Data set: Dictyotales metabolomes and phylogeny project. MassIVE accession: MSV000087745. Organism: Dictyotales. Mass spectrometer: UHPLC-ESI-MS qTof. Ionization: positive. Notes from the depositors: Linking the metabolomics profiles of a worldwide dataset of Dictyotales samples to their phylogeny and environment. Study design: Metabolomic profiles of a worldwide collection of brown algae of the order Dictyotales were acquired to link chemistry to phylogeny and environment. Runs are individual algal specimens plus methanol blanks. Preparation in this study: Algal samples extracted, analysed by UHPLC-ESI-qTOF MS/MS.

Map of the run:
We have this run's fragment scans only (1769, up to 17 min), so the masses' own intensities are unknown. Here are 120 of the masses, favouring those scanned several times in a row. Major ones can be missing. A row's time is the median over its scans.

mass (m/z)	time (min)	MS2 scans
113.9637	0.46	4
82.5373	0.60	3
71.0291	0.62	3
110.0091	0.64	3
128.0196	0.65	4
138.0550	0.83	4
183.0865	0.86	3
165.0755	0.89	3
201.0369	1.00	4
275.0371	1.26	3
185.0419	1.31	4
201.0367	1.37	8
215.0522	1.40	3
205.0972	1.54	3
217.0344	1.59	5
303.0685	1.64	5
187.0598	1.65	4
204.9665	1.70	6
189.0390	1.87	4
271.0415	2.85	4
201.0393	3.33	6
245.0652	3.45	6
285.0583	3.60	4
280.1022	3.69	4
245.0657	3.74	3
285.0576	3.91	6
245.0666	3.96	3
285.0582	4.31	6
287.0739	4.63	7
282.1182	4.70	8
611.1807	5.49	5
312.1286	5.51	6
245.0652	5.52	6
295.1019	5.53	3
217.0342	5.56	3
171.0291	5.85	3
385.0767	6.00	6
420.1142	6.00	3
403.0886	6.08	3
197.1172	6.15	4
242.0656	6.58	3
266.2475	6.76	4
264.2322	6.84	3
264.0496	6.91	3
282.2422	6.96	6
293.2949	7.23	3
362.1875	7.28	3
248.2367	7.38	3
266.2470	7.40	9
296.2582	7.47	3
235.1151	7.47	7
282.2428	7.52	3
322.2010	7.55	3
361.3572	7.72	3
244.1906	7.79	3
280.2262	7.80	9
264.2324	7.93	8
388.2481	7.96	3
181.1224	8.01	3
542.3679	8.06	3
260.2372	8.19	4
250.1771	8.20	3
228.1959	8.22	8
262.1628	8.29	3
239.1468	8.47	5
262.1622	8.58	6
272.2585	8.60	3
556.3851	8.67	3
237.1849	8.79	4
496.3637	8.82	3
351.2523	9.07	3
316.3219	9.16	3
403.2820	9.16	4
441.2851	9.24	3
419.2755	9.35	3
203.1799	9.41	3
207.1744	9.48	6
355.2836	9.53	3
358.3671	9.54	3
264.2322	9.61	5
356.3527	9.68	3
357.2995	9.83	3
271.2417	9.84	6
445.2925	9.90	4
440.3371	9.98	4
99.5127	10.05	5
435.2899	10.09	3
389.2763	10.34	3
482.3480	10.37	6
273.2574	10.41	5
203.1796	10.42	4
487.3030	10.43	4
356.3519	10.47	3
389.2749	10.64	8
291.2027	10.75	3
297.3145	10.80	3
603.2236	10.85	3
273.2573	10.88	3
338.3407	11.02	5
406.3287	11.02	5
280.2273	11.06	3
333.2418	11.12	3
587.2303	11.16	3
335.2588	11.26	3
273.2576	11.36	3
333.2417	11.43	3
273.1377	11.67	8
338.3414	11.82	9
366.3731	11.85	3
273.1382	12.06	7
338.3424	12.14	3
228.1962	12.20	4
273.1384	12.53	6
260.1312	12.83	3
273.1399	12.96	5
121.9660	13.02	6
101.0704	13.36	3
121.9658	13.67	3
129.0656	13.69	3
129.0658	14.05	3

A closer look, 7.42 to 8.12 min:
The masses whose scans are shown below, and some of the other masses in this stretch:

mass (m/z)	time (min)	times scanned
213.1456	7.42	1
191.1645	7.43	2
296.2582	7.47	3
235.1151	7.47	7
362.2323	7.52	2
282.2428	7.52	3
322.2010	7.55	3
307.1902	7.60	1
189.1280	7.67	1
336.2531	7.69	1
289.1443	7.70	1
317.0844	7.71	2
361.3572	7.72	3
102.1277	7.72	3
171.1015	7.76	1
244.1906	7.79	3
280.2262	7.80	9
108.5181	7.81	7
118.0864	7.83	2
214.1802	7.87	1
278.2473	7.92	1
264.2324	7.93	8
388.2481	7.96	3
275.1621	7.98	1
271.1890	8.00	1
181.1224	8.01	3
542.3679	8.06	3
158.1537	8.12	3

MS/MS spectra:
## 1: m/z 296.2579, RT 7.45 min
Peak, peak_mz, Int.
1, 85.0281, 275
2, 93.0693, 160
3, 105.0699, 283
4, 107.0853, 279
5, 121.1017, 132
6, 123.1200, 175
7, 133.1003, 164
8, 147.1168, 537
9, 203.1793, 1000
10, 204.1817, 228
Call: Composition C18H34NO2+; not identified further. Estimated probability 0.99.
Annotated peaks: 85.0281 = C4H5O2+; 93.0693 = C7H9+; 105.0699 = C8H9+; 107.0853 = C8H11+; 121.1017 = C9H13+; 133.1003 = C10H13+; 147.1168 = C11H15+; 203.1793 = C15H23+

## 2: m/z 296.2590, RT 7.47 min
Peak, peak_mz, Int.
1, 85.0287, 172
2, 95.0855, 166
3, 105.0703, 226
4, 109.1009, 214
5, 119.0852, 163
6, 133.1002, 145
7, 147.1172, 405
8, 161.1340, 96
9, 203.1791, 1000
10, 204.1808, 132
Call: Composition C18H34NO2+; not identified further. Estimated probability 0.99.
Annotated peaks: 85.0287 = C4H5O2+; 95.0855 = C7H11+; 105.0703 = C8H9+; 109.1009 = C8H13+; 119.0852 = C9H11+; 133.1002 = C10H13+; 147.1172 = C11H15+; 203.1791 = C15H23+

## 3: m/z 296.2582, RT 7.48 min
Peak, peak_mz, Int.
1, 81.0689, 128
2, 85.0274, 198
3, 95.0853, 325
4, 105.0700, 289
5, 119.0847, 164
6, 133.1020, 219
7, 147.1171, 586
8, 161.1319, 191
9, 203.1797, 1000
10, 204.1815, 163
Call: Composition C18H34NO2+; not identified further. Estimated probability 0.99.
Annotated peaks: 81.0689 = C6H9+; 85.0274 = C4H5O2+; 95.0853 = C7H11+; 105.0700 = C8H9+; 119.0847 = C9H11+; 147.1171 = C11H15+; 161.1319 = C12H17+; 203.1797 = C15H23+

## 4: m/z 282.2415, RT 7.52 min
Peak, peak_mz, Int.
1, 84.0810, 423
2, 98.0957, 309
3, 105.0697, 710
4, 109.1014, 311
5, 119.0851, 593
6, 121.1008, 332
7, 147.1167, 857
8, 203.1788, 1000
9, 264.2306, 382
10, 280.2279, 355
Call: Composition C17H32NO2+; not identified further. Estimated probability 1.00.
Annotated peaks: 84.0810 = C5H10N+; 98.0957 = C6H12N+; 105.0697 = C8H9+; 109.1014 = C8H13+; 119.0851 = C9H11+; 121.1008 = C9H13+; 147.1167 = C11H15+; 203.1788 = C15H23+; 264.2306 = C17H30NO+ (loss of H2O)

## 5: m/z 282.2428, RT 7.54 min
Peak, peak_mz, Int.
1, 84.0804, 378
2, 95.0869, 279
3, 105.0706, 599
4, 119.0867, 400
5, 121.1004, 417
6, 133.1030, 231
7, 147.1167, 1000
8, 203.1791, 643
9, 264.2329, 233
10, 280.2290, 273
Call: Composition C17H32NO2+; not identified further. Estimated probability 1.00.
Annotated peaks: 84.0804 = C5H10N+; 105.0706 = C8H9+; 121.1004 = C9H13+; 147.1167 = C11H15+; 203.1791 = C15H23+; 264.2329 = C17H30NO+ (loss of H2O)

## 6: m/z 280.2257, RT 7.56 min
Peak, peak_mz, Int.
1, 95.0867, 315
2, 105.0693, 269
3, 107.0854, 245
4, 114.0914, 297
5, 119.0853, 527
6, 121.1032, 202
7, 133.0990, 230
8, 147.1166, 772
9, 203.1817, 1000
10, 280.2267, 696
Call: Ion C17H30NO2+, likely [M+H]+ of C17H29NO2; structure open. Estimated probability 0.75.
Annotated peaks: 105.0693 = C8H9+; 107.0854 = C8H11+; 114.0914 = C6H12NO+; 119.0853 = C9H11+; 147.1166 = C11H15+; 280.2267 = C17H30NO2+ (precursor)

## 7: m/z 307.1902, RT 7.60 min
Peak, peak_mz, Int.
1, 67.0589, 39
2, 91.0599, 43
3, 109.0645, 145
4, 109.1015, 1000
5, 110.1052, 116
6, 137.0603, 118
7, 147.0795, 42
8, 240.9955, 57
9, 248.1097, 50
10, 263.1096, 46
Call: Composition C18H27O4+; not identified further. Estimated probability 0.99.
Annotated peaks: 109.0645 = C7H9O+; 109.1015 = C8H13+; 137.0603 = C8H9O2+; 147.0795 = C10H11O+

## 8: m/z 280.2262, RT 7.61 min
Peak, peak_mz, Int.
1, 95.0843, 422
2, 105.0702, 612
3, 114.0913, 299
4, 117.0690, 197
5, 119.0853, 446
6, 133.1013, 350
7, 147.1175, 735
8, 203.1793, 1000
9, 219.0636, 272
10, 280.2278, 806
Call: Composition C17H30NO2+; not identified further. Estimated probability 0.94.
Annotated peaks: 105.0702 = C8H9+; 114.0913 = C6H12NO+; 117.0690 = C9H9+; 119.0853 = C9H11+; 133.1013 = C10H13+; 147.1175 = C11H15+; 203.1793 = C15H23+ (loss of C2H7NO2); 280.2278 = C17H30NO2+ (precursor)
Possible structures for C17H26O2 [M+NH4]+ (probability): caryophyllenyl acetate, C=C1CCC(OC(C)=O)C(C)=CCC2C1CC2(C)C, p=20%; C=C1C(OC(C)=O)CC=C(C)CCC2C1CC2(C)C, p=5%; none of these, p=75%

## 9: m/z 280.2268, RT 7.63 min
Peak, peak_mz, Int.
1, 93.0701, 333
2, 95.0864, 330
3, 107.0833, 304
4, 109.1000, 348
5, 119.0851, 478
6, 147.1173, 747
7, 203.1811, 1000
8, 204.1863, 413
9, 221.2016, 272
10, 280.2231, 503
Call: Low-mass fragments fit 147.1173 C11H15+, 119.0851 C9H11+, 93.0701 C7H9+.

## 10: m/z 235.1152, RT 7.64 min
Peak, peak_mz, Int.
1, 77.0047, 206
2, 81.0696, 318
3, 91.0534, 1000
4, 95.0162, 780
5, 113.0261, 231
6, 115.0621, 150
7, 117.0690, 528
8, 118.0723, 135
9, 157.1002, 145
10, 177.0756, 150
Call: Low-mass fragments fit 157.1002 C12H13+, 117.0690 C9H9+, 91.0534 C7H7+, 81.0696 C6H9+. Often a marker: 91.0534 (benzyl or tropylium); isomers are possible.

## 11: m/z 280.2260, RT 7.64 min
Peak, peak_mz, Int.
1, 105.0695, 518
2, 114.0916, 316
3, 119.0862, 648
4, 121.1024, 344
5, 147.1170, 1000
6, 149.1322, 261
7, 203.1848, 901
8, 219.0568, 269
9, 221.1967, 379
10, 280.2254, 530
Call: Composition C17H30NO2+; not identified further.

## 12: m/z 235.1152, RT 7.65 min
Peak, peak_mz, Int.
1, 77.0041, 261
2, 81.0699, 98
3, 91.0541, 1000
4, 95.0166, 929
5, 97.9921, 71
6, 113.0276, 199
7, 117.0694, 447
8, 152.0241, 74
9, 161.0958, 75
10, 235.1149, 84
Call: Low-mass fragments fit 117.0694 C9H9+, 91.0541 C7H7+, 81.0699 C6H9+. Often a marker: 91.0541 (benzyl or tropylium); isomers are possible.

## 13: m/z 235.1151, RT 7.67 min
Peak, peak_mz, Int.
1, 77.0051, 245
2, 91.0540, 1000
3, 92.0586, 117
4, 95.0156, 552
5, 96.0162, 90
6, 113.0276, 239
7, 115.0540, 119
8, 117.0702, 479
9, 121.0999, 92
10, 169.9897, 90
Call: Low-mass fragments fit 117.0702 C9H9+, 115.0540 C9H7+, 91.0540 C7H7+. Often a marker: 91.0540 (benzyl or tropylium); isomers are possible.

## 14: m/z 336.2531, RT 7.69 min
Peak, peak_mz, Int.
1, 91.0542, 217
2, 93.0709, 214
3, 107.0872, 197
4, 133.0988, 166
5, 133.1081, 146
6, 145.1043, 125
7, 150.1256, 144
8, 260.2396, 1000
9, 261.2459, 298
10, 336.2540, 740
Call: Composition C20H34NO3+; not identified further.

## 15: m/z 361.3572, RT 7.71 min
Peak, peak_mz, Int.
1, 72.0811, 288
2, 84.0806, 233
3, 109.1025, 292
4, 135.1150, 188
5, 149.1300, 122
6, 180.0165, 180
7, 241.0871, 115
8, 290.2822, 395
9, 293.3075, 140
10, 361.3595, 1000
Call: Low-mass fragments fit 84.0806 C5H10N+, 72.0811 C4H10N+. Often a marker: 84.0806 (lysine or pipecolate immonium); isomers are possible.

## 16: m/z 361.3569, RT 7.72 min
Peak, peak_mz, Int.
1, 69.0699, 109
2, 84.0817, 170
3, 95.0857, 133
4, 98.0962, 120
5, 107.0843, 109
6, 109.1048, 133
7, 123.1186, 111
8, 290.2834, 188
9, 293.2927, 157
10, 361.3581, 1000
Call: Best ion formula, uncertain: C24H45N2+.

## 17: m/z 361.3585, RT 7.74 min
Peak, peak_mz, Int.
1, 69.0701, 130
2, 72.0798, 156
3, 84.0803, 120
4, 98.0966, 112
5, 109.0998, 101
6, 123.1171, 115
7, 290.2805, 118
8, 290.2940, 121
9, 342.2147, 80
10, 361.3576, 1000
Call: Best ion formula, uncertain: C24H45N2+. This scan alone may not settle the call.

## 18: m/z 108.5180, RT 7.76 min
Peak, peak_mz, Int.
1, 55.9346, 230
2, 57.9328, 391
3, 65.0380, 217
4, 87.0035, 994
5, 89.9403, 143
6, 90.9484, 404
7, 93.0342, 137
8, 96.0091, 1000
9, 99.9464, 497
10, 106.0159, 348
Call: No confident match or formula.

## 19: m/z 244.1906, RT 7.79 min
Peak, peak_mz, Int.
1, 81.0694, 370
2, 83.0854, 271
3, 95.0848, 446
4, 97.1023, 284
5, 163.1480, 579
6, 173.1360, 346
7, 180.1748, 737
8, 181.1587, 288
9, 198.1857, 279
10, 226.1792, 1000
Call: Ion C13H26NO3+, likely [M+H]+ of C13H25NO3; structure open. Estimated probability 0.93. Class: Fatty Acyls.
Annotated peaks: 81.0694 = C6H9+; 83.0854 = C6H11+; 95.0848 = C7H11+; 163.1480 = C12H19+; 180.1748 = C12H22N+ (loss of CH2O2 + H2O); 181.1587 = C12H21O+ (loss of CH5NO2); 198.1857 = C12H24NO+ (loss of CH2O2); 226.1792 = C13H24NO2+ (loss of H2O)
Possible structures for C13H25NO3 [M+H]+ (probability): 13-amino-13-oxotridecanoic acid, NC(=O)CCCCCCCCCCCC(=O)O (in silico), p=21%; none of these, p=79%

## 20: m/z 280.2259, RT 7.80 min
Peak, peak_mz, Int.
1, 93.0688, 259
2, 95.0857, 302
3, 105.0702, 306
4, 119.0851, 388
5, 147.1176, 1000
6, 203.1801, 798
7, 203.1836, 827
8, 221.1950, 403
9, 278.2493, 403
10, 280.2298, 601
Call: Low-mass fragments fit 119.0851 C9H11+, 105.0702 C8H9+, 95.0857 C7H11+, 93.0688 C7H9+.

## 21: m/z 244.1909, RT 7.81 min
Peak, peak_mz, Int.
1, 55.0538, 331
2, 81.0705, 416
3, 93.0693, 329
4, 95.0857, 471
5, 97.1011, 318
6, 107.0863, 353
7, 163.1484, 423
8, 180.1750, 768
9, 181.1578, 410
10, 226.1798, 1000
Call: Ion C13H26NO3+, likely [M+H]+ of C13H25NO3; structure open. Estimated probability 0.91. Class: Fatty Acyls.
Annotated peaks: 55.0538 = C4H7+; 81.0705 = C6H9+; 93.0693 = C7H9+; 95.0857 = C7H11+; 97.1011 = C7H13+; 163.1484 = C12H19+; 180.1750 = C12H22N+ (loss of CH2O2 + H2O); 181.1578 = C12H21O+ (loss of CH5NO2); 226.1798 = C13H24NO2+ (loss of H2O)
Possible structures for C13H25NO3 [M+H]+ (probability): 13-amino-13-oxotridecanoic acid, NC(=O)CCCCCCCCCCCC(=O)O (in silico), p=21%; none of these, p=79%

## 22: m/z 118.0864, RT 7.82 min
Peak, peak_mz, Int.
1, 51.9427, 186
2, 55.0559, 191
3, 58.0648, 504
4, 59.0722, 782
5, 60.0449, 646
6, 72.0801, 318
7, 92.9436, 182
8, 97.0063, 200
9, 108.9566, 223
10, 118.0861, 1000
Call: Composition C5H12NO2+; not identified further. Estimated probability 0.99.
Annotated peaks: 58.0648 = C3H8N+ (loss of C2H4O2); 60.0449 = C2H6NO+ (loss of C3H6O); 72.0801 = C4H10N+ (loss of CH2O2); 118.0861 = C5H12NO2+ (precursor)

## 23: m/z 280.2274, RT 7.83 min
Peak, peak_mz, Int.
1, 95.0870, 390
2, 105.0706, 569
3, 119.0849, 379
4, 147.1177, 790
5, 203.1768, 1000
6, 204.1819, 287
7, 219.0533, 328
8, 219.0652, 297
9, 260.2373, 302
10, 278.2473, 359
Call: Low-mass fragments fit 119.0849 C9H11+.

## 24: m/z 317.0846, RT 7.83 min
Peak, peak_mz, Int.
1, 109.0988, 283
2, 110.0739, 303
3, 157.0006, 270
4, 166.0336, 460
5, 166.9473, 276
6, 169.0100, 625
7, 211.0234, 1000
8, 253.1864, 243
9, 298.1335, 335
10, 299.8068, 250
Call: No confident match or formula.

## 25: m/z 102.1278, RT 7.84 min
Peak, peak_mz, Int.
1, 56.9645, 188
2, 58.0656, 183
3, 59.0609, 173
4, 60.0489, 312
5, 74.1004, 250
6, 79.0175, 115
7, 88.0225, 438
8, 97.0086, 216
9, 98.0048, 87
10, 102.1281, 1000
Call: Ion C6H16N+, likely [M+H]+ of C6H15N; structure open. Some main peaks are unassigned, so the spectrum may be mixed.

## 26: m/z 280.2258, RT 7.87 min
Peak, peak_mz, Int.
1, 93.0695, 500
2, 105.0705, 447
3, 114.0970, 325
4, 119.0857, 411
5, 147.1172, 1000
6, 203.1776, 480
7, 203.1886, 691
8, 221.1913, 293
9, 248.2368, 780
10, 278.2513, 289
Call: Best ion formula, uncertain: C17H30NO2+.

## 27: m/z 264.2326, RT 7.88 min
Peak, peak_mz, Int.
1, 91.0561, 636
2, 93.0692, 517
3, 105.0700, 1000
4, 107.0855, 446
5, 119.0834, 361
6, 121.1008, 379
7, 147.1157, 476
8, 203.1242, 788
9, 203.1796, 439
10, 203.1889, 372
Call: Best ion formula, uncertain: C17H30NO+. Some main peaks are unassigned, so the spectrum may be mixed.

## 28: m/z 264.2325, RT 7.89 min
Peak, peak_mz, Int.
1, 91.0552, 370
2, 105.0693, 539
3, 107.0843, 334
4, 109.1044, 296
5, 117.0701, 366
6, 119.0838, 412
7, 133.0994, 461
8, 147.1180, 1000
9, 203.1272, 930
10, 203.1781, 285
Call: Composition C17H30NO+; not identified further. This scan alone may not settle the call. Some main peaks are unassigned, so the spectrum may be mixed.

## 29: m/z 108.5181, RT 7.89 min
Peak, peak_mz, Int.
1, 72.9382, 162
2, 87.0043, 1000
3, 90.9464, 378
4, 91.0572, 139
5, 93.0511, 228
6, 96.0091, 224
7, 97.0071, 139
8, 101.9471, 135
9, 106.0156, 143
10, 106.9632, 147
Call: Unassigned.

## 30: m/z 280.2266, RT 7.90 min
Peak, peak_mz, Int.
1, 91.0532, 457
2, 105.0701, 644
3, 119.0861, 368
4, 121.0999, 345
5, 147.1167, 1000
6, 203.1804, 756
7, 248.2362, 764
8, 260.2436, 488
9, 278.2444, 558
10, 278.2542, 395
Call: Best ion formula, uncertain: C17H30NO2+.

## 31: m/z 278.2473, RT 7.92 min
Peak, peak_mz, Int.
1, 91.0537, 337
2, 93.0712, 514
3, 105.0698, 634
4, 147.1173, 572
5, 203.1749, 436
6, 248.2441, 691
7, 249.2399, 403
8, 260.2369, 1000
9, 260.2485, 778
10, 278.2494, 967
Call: Mass differences fit H2O to 260.2369. Low-mass fragments fit 147.1173 C11H15+, 105.0698 C8H9+, 91.0537 C7H7+. Often a marker: 91.0537 (benzyl or tropylium); isomers are possible.

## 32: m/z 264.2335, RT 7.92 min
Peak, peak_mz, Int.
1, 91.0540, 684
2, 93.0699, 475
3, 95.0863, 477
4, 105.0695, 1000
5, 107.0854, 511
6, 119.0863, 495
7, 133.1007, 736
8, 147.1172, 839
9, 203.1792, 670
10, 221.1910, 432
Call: Composition C17H30NO+; not identified further. Estimated probability 0.97.
Annotated peaks: 91.0540 = C7H7+; 93.0699 = C7H9+; 95.0863 = C7H11+; 105.0695 = C8H9+; 107.0854 = C8H11+; 133.1007 = C10H13+; 147.1172 = C11H15+; 203.1792 = C15H23+ (loss of C2H7NO)

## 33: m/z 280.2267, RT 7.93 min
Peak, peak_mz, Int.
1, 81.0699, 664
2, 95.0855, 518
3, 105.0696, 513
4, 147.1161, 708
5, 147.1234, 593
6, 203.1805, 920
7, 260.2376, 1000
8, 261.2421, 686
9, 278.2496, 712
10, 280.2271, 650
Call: Best ion formula, uncertain: C17H30NO2+.

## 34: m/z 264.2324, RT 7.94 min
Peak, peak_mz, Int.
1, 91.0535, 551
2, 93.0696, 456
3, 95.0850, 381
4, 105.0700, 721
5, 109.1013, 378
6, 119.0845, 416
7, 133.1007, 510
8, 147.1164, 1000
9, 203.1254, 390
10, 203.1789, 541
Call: Composition C17H30NO+; not identified further. Estimated probability 0.97.
Annotated peaks: 91.0535 = C7H7+; 93.0696 = C7H9+; 95.0850 = C7H11+; 105.0700 = C8H9+; 109.1013 = C8H13+; 119.0845 = C9H11+; 133.1007 = C10H13+; 147.1164 = C11H15+; 203.1789 = C15H23+ (loss of C2H7NO)

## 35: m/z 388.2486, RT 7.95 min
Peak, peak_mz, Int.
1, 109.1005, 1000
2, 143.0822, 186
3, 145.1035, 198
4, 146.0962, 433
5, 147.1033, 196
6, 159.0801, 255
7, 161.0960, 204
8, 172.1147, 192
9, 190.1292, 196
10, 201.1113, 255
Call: Best ion formula, uncertain: C23H34NO4+. Estimated probability 0.59.
Annotated peaks: 109.1005 = C8H13+; 146.0962 = C10H12N+; 147.1033 = C10H13N+•; 159.0801 = C11H11O+; 161.0960 = C11H13O+; 201.1113 = C10H17O4+

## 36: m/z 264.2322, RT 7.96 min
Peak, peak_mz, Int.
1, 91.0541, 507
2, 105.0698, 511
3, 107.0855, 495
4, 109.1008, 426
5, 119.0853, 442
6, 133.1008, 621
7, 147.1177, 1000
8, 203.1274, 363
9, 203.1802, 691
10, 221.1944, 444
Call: Composition C17H30NO+; not identified further. Estimated probability 0.97.
Annotated peaks: 91.0541 = C7H7+; 105.0698 = C8H9+; 107.0855 = C8H11+; 109.1008 = C8H13+; 119.0853 = C9H11+; 133.1008 = C10H13+; 203.1802 = C15H23+ (loss of C2H7NO)

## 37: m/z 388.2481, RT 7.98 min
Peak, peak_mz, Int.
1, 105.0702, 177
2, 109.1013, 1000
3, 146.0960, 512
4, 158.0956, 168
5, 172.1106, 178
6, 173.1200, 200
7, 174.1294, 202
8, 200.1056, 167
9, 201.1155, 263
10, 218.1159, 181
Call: Best ion formula, uncertain: C23H34NO4+. Estimated probability 0.63.
Annotated peaks: 105.0702 = C8H9+; 109.1013 = C8H13+; 146.0960 = C10H12N+; 158.0956 = C11H12N+; 173.1200 = C12H15N+•; 200.1056 = C13H14NO+; 201.1155 = C13H15NO+•; 218.1159 = C13H16NO2+

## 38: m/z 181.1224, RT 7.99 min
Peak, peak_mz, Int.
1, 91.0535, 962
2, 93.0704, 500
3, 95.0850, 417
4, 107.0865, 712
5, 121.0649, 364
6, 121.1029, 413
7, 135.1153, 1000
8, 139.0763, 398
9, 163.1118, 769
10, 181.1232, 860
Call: Composition C11H17O2+; not identified further. This scan alone may not settle the call.

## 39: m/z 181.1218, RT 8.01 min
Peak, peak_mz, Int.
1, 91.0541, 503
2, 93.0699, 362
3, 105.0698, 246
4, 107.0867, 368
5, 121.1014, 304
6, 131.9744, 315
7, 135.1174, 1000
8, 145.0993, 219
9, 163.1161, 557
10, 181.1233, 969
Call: Ion C11H17O2+, likely [M+H]+ of C11H16O2; structure open. Estimated probability 0.94.
Annotated peaks: 91.0541 = C7H7+ (loss of C4H10O2); 93.0699 = C7H9+ (loss of C4H8O2); 105.0698 = C8H9+ (loss of C3H8O2); 121.1014 = C9H13+ (loss of C2H4O2); 135.1174 = C10H15+ (loss of CH2O2); 181.1233 = C11H17O2+ (precursor)
Possible structures for C11H16O2 [M+H]+ (probability): Dihydroactinidiolide, CC1(C)CCCC2(C)OC(=O)C=C12, p=13%; none of these, p=87%

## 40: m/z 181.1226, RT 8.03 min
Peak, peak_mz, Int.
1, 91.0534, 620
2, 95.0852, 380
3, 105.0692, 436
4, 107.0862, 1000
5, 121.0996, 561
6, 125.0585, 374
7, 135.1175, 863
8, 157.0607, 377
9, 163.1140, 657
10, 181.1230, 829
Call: Ion C11H17O2+, likely [M+H]+ of C11H16O2; structure open. Estimated probability 0.94.
Annotated peaks: 91.0534 = C7H7+ (loss of C4H10O2); 95.0852 = C7H11+ (loss of C4H6O2); 105.0692 = C8H9+ (loss of C3H8O2); 107.0862 = C8H11+ (loss of C3H6O2); 125.0585 = C7H9O2+ (loss of C4H8); 135.1175 = C10H15+ (loss of CH2O2); 181.1230 = C11H17O2+ (precursor)
Possible structures for C11H16O2 [M+H]+ (probability): Dihydroactinidiolide, CC1(C)CCCC2(C)OC(=O)C=C12, p=13%; none of these, p=87%

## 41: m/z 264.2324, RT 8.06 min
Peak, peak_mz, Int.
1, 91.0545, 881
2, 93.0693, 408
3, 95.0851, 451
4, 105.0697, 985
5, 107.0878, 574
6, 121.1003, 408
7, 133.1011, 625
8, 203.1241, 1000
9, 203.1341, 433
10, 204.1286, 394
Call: Best ion formula, uncertain: C17H30NO+.

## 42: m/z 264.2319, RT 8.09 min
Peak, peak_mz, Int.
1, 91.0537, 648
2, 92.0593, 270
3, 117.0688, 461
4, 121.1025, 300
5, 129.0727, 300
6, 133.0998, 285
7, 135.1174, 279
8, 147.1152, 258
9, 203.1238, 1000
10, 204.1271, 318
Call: Best ion formula, uncertain: C17H30NO+. Some main peaks are unassigned, so the spectrum may be mixed.

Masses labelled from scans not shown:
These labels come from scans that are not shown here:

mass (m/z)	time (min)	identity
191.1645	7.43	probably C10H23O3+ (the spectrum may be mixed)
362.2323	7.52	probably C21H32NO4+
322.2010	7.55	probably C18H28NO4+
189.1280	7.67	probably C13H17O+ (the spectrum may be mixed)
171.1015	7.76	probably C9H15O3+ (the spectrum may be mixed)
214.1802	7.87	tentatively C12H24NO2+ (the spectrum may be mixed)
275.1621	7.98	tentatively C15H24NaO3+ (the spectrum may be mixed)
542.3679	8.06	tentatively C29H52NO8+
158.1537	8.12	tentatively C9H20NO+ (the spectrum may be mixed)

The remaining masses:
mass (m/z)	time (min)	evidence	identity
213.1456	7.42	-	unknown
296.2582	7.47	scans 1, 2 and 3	C18H34NO2+
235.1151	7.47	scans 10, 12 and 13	unknown
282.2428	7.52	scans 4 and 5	C17H32NO2+
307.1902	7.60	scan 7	C18H27O4+
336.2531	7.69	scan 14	probably C20H34NO3+
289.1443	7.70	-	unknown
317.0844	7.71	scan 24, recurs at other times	unknown (perhaps background, or a peak's tail)
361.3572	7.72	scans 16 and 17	tentatively C24H45N2+
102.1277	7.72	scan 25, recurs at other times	probably C6H15N [M+H]+ (the spectrum may be mixed) (perhaps background, or a peak's tail)
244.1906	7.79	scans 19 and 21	probably C13H25NO3 [M+H]+
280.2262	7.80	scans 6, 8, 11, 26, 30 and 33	probably C17H29NO2 [M+H]+
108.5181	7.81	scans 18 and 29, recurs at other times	unknown (perhaps background, or a peak's tail)
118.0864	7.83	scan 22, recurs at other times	C5H12NO2+ (perhaps background, or a peak's tail)
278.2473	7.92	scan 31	unknown
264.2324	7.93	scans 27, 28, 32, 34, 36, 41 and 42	tentatively C17H30NO+ (the spectrum may be mixed)
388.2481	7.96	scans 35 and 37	tentatively C23H34NO4+
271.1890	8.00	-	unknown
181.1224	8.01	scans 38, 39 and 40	probably C11H16O2 [M+H]+